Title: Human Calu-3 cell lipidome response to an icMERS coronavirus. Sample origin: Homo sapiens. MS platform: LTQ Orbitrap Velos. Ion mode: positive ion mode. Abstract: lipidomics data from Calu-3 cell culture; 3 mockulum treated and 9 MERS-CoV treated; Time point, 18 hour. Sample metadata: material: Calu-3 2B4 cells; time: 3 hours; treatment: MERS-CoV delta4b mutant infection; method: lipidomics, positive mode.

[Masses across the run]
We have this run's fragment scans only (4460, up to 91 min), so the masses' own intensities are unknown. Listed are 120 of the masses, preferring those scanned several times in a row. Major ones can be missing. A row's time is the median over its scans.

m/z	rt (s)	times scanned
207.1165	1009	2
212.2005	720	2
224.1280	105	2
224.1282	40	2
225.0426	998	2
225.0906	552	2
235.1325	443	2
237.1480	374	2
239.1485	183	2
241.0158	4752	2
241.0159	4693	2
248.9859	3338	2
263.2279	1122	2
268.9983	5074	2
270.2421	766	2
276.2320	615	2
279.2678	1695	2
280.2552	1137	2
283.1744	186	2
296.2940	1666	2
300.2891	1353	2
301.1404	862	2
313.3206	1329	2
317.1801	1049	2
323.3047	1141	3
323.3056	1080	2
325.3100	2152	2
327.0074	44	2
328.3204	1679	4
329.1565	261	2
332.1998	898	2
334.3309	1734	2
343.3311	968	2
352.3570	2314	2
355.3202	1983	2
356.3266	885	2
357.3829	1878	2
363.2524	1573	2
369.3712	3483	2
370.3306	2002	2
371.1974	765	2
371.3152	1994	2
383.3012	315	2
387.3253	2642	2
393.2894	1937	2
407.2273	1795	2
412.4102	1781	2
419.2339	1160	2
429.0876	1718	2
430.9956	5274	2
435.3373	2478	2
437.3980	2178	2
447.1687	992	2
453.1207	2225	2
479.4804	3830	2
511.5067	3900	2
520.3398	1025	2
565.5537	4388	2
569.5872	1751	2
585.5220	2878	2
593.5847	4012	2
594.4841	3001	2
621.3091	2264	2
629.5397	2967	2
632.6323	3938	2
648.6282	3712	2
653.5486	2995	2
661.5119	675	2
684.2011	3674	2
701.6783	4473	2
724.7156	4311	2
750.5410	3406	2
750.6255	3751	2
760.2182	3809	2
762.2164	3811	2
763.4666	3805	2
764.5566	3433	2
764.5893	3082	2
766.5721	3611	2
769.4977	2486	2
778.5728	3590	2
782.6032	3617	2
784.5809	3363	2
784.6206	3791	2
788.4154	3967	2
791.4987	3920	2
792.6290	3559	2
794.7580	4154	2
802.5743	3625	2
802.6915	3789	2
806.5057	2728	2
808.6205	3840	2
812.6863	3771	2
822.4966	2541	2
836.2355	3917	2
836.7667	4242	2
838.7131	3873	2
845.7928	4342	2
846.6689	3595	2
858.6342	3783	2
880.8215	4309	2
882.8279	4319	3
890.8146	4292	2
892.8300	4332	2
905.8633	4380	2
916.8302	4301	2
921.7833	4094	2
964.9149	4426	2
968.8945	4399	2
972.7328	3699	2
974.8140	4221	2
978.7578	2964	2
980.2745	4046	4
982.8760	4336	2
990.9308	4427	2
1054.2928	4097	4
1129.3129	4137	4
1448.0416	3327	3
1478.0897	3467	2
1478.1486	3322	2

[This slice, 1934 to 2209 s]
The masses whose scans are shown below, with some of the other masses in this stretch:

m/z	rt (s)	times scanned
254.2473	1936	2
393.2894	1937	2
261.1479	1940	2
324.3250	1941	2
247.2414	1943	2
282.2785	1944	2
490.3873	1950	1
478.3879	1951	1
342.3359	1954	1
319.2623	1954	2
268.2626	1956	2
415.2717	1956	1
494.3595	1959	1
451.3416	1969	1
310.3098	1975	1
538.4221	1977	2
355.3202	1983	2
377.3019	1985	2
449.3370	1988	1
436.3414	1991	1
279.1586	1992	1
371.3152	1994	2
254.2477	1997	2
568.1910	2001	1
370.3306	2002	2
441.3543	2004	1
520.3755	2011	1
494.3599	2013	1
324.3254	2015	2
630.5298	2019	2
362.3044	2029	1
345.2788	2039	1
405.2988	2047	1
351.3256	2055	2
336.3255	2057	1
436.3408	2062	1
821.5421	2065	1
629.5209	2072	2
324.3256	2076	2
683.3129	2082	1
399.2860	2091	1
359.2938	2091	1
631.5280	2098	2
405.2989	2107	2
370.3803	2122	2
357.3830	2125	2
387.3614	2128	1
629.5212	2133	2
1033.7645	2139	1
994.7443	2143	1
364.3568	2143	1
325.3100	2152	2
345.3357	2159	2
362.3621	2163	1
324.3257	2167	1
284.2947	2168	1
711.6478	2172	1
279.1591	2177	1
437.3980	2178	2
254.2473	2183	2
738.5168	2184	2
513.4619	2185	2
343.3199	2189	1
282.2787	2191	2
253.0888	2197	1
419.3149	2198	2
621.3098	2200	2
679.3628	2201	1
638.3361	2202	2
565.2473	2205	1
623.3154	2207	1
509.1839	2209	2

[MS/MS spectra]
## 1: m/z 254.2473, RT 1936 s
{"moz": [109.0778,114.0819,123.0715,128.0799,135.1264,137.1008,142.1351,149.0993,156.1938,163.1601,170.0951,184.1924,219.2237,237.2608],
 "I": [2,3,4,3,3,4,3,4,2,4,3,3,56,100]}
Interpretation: The ion is C16H32NO+. A better scan would help confirm this. Much of the strong signal is not assigned to this ion.

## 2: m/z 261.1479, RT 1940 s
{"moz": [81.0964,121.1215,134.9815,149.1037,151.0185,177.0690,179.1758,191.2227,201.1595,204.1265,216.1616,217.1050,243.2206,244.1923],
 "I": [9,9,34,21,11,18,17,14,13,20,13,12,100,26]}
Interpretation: Ion formula probably C16H21O3+. A better scan would help confirm this. Much of the strong signal is not assigned to this ion.

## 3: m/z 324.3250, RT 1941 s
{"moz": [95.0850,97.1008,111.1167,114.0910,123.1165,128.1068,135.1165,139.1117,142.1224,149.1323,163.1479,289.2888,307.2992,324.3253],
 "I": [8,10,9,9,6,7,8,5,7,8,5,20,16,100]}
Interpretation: Ion C21H42NO+, likely [M+H]+ of C21H41NO; structure open. Confidence 0.94. Likely class: Fatty Acyls.
Peak assignments:
- m/z 324.3253 C21H42NO+ precursor
- m/z 307.2992 C21H39O+
- m/z 289.2888 C21H37+
- m/z 163.1479 C12H19+
- m/z 149.1323 C11H17+
- m/z 142.1224 C8H16NO+
- m/z 139.1117 C9H15O+
- m/z 135.1165 C10H15+
- m/z 128.1068 C7H14NO+
- m/z 123.1165 C9H15+
- m/z 114.0910 C6H12NO+
- m/z 111.1167 C8H15+
- m/z 97.1008 C7H13+
- m/z 95.0850 C7H11+

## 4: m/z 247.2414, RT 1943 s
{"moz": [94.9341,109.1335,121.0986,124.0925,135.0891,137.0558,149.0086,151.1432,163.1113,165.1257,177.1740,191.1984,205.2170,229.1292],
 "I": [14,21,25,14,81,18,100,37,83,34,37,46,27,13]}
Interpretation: The ion is C18H31+. A better scan would help confirm this. Much of the strong signal is not assigned to this ion.

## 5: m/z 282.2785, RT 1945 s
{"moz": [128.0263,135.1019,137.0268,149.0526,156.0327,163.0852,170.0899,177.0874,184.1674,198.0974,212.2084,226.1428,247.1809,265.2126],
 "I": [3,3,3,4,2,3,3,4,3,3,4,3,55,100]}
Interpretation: Ion formula probably C18H36NO+. Much of the strong signal is not assigned to this ion.

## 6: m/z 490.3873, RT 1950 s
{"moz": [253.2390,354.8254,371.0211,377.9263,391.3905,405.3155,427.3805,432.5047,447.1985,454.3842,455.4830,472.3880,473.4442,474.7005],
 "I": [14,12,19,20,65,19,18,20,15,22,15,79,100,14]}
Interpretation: Ion formula probably C30H52NO4+.

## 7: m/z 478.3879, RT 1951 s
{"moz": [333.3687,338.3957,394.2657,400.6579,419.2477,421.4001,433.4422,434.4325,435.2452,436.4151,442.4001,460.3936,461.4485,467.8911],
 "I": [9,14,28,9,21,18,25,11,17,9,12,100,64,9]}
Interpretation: Ion formula probably C29H52NO4+. Much of the strong signal is not assigned to this ion.

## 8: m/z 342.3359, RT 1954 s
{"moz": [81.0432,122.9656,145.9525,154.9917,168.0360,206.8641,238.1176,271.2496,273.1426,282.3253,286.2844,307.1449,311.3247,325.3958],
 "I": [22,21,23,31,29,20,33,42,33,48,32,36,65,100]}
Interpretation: Ion formula probably C21H44NO2+.

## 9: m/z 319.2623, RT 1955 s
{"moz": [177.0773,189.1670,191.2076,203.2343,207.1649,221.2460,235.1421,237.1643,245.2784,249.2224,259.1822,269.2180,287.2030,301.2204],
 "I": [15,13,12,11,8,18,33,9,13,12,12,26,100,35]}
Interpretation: The ion is C21H35O2+. A better scan would help confirm this. Much of the strong signal is not assigned to this ion.

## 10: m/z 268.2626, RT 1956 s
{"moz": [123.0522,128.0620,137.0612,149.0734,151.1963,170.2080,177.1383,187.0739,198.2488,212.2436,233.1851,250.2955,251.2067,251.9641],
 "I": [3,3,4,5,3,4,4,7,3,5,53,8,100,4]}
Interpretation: The ion is C17H34NO+. A better scan would help confirm this. Much of the strong signal is not assigned to this ion.

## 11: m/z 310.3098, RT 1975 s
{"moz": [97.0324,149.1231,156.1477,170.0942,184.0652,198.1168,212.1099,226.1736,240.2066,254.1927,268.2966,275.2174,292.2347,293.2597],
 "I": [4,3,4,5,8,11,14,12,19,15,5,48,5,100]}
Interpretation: Ion formula probably C20H40NO+. Much of the strong signal is not assigned to this ion.

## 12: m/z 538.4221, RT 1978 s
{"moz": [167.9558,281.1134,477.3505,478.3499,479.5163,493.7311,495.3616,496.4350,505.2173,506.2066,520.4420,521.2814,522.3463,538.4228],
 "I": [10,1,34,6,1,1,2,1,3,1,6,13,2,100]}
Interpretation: The ion is C28H61NO6P+. A better scan would help confirm this.

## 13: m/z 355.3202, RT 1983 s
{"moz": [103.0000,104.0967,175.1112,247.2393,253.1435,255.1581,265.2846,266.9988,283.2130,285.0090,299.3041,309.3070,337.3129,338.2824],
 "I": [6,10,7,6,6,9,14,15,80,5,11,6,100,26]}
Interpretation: The ion is C22H43O3+. A better scan would help confirm this.

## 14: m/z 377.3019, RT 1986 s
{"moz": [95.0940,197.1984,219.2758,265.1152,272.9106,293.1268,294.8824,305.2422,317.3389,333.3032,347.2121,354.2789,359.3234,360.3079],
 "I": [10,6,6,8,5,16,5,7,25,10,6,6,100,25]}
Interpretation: Ion formula probably C20H37N6O+. A better scan would help confirm this.

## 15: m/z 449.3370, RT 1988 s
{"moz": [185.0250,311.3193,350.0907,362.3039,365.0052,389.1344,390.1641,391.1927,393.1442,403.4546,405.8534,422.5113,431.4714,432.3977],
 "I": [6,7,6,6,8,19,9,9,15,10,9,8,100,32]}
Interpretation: Ion formula probably C26H45N2O4+. A better scan would help confirm this. Much of the strong signal is not assigned to this ion.

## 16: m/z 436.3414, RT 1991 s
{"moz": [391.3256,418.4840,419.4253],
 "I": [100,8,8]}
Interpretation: Ion formula probably C26H46NO4+. A better scan would help confirm this. Much of the strong signal is not assigned to this ion.

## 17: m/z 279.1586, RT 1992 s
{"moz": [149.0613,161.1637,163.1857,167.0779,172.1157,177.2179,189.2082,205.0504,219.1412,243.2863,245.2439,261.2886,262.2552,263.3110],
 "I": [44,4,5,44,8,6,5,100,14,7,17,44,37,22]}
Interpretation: The ion is C16H23O4+. A better scan would help confirm this. Much of the strong signal is not assigned to this ion.

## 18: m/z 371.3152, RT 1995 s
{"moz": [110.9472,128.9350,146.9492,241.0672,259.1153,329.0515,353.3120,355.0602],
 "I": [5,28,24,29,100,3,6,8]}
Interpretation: The ion is C22H43O4+. A better scan would help confirm this. Much of the strong signal is not assigned to this ion.

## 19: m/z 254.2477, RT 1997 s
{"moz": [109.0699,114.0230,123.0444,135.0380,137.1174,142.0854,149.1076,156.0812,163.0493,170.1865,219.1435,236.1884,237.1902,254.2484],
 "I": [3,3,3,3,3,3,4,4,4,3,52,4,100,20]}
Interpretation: The ion is C16H32NO+. A better scan would help confirm this. Much of the strong signal is not assigned to this ion.

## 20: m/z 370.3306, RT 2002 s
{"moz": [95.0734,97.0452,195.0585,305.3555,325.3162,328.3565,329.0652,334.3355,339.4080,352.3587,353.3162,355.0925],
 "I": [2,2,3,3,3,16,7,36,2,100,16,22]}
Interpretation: The ion is C22H44NO3+. A better scan would help confirm this. Much of the strong signal is not assigned to this ion.

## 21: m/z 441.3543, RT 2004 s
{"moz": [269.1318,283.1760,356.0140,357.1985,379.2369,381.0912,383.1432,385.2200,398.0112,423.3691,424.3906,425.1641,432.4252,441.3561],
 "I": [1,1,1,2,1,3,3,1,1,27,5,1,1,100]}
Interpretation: Ion formula probably C24H50NaO5+. This ion alone may not settle the call.

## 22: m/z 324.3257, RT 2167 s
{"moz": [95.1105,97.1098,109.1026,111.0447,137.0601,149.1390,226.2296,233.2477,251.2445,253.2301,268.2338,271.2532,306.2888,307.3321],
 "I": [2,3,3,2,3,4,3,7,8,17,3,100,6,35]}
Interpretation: The ion is C21H42NO+. A better scan would help confirm this.

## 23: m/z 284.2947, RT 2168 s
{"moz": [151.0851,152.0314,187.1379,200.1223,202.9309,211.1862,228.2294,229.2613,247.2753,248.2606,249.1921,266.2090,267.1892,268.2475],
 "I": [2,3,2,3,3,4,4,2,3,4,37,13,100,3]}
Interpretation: Ion formula probably C18H38NO+. A better scan would help confirm this.

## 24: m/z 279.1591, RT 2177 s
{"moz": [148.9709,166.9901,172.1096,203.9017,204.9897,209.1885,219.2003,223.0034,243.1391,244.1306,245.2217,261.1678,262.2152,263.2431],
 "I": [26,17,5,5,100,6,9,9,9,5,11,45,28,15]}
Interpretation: Ion formula probably C16H23O4+. A better scan would help confirm this. Much of the strong signal is not assigned to this ion.

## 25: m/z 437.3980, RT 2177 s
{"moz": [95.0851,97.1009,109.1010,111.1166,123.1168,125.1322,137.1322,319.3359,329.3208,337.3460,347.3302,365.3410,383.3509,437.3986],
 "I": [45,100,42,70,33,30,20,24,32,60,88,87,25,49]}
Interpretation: Ion formula probably C28H53O3+. Confidence 0.72.
Peak assignments:
- m/z 437.3986 C28H53O3+ precursor
- m/z 383.3509 C24H47O3+
- m/z 365.3410 C24H45O2+
- m/z 347.3302 C24H43O+
- m/z 337.3460 C23H45O+
- m/z 319.3359 C23H43+
- m/z 137.1322 C10H17+
- m/z 125.1322 C9H17+
- m/z 123.1168 C9H15+
- m/z 111.1166 C8H15+
- m/z 109.1010 C8H13+
- m/z 97.1009 C7H13+
- m/z 95.0851 C7H11+

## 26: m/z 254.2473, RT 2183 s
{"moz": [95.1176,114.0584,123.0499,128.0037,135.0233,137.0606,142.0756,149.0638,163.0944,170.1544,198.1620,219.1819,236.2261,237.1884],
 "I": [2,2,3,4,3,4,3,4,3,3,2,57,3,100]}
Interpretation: The ion is C16H32NO+. A better scan would help confirm this. Much of the strong signal is not assigned to this ion.

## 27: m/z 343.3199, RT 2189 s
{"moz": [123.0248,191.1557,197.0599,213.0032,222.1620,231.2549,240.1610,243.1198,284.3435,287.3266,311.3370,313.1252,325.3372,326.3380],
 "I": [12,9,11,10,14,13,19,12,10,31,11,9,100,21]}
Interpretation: Ion formula probably C21H43O3+.

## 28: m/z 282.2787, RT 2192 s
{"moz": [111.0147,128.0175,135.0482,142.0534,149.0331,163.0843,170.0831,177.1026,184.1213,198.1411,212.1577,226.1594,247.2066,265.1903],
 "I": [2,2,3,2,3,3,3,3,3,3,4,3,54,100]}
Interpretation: Ion formula probably C18H36NO+. Much of the strong signal is not assigned to this ion.

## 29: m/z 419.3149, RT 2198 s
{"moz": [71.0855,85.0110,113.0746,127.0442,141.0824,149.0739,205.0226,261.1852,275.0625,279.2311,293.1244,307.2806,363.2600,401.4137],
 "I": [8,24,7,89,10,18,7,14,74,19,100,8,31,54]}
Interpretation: Ion formula probably C26H43O4+. Much of the strong signal is not assigned to this ion.

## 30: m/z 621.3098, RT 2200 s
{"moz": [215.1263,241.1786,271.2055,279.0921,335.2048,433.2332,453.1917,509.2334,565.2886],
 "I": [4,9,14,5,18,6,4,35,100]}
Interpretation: The ion is C33H51O7P2+. A better scan would help confirm this.

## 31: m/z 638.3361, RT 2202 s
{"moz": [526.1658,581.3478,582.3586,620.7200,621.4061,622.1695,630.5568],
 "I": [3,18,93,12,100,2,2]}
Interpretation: Ion formula probably C33H54NO7P2+. This ion alone may not settle the call. Much of the strong signal is not assigned to this ion.

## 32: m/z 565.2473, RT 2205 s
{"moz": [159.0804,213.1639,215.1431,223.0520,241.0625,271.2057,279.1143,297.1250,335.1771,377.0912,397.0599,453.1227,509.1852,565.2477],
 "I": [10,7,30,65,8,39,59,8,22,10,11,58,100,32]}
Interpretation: Ion formula probably C29H43O7P2+. Confidence 0.58.
Peak assignments:
- m/z 565.2477 C29H43O7P2+ precursor
- m/z 509.1852 C25H35O7P2+
- m/z 453.1227 C21H27O7P2+
- m/z 397.0599 C17H19O7P2+
- m/z 377.0912 C15H23O7P2+
- m/z 335.1771 C19H28O3P+
- m/z 297.1250 C15H22O4P+
- m/z 279.1143 C15H20O3P+
- m/z 271.2057 C19H27O+
- m/z 241.0625 C11H14O4P+
- m/z 223.0520 C11H12O3P+
- m/z 215.1431 C15H19O+
- m/z 213.1639 C16H21+
- m/z 159.0804 C11H11O+

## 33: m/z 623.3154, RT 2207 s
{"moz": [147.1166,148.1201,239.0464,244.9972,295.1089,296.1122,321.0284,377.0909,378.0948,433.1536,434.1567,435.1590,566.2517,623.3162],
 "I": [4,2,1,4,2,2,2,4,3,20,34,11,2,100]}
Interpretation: Ion formula probably C33H51O7P2+. The selected precursor is its M+2 isotope peak.

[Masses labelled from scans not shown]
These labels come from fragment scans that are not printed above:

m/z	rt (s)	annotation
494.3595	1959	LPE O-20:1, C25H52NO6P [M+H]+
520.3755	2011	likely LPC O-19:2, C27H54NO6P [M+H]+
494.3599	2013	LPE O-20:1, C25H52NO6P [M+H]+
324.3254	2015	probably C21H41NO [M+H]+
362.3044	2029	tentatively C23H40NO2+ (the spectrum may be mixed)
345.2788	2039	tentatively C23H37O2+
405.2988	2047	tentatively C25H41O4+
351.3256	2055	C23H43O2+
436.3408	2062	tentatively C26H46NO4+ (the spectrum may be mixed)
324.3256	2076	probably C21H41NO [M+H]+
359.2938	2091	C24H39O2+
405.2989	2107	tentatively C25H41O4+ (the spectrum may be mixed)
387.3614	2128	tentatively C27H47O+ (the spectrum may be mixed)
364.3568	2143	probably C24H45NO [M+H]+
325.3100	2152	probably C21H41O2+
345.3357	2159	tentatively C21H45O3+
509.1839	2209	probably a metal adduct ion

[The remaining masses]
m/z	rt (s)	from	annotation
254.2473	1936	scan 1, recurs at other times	probably C16H32NO+ (the spectrum may be mixed) (perhaps background, or a peak's tail)
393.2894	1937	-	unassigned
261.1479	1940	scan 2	tentatively C16H21O3+ (the spectrum may be mixed)
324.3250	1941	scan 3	probably C21H41NO [M+H]+
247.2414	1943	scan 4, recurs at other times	probably C18H31+ (the spectrum may be mixed) (perhaps background, or a peak's tail)
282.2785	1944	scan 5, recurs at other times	tentatively C18H36NO+ (the spectrum may be mixed) (perhaps background, or a peak's tail)
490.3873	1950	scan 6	tentatively C30H52NO4+
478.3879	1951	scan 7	tentatively C29H52NO4+ (the spectrum may be mixed)
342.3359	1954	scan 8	tentatively C21H44NO2+
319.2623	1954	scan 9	probably C21H35O2+ (the spectrum may be mixed)
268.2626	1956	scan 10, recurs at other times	probably C17H34NO+ (the spectrum may be mixed) (perhaps background, or a peak's tail)
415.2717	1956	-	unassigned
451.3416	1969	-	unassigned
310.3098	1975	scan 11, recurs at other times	tentatively C20H40NO+ (the spectrum may be mixed) (perhaps background, or a peak's tail)
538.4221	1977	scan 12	probably C28H61NO6P+
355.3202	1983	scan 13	probably C22H43O3+
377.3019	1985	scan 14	tentatively C20H37N6O+
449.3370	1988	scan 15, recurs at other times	tentatively C26H45N2O4+ (the spectrum may be mixed) (perhaps background, or a peak's tail)
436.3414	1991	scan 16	tentatively C26H46NO4+ (the spectrum may be mixed)
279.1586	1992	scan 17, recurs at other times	probably C16H23O4+ (the spectrum may be mixed) (perhaps background, or a peak's tail)
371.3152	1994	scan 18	probably C22H43O4+ (the spectrum may be mixed)
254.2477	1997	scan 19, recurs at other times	probably C16H32NO+ (the spectrum may be mixed) (perhaps background, or a peak's tail)
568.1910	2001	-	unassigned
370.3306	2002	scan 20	probably C22H44NO3+ (the spectrum may be mixed)
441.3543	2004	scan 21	tentatively C24H50NaO5+
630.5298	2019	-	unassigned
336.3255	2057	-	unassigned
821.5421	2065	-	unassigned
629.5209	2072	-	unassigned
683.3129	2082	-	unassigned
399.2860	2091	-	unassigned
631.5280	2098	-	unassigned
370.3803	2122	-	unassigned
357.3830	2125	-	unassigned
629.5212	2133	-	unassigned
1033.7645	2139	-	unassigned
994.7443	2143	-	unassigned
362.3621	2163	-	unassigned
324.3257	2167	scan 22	probably C21H42NO+
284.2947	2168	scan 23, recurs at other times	tentatively C18H38NO+ (perhaps background, or a peak's tail)
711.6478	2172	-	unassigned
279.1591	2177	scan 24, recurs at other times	tentatively C16H23O4+ (the spectrum may be mixed) (perhaps background, or a peak's tail)
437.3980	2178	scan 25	tentatively C28H53O3+
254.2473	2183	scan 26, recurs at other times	probably C16H32NO+ (the spectrum may be mixed) (perhaps background, or a peak's tail)
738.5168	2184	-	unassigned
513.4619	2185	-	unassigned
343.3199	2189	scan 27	tentatively C21H43O3+
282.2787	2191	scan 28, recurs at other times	tentatively C18H36NO+ (the spectrum may be mixed) (perhaps background, or a peak's tail)
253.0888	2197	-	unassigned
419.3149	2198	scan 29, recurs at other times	tentatively C26H43O4+ (the spectrum may be mixed) (perhaps background, or a peak's tail)
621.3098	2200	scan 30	probably C33H51O7P2+
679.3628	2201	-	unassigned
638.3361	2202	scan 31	tentatively C33H54NO7P2+ (the spectrum may be mixed)
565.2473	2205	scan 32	tentatively C29H43O7P2+
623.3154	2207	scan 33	perhaps an isotope peak of C33H51O7P2+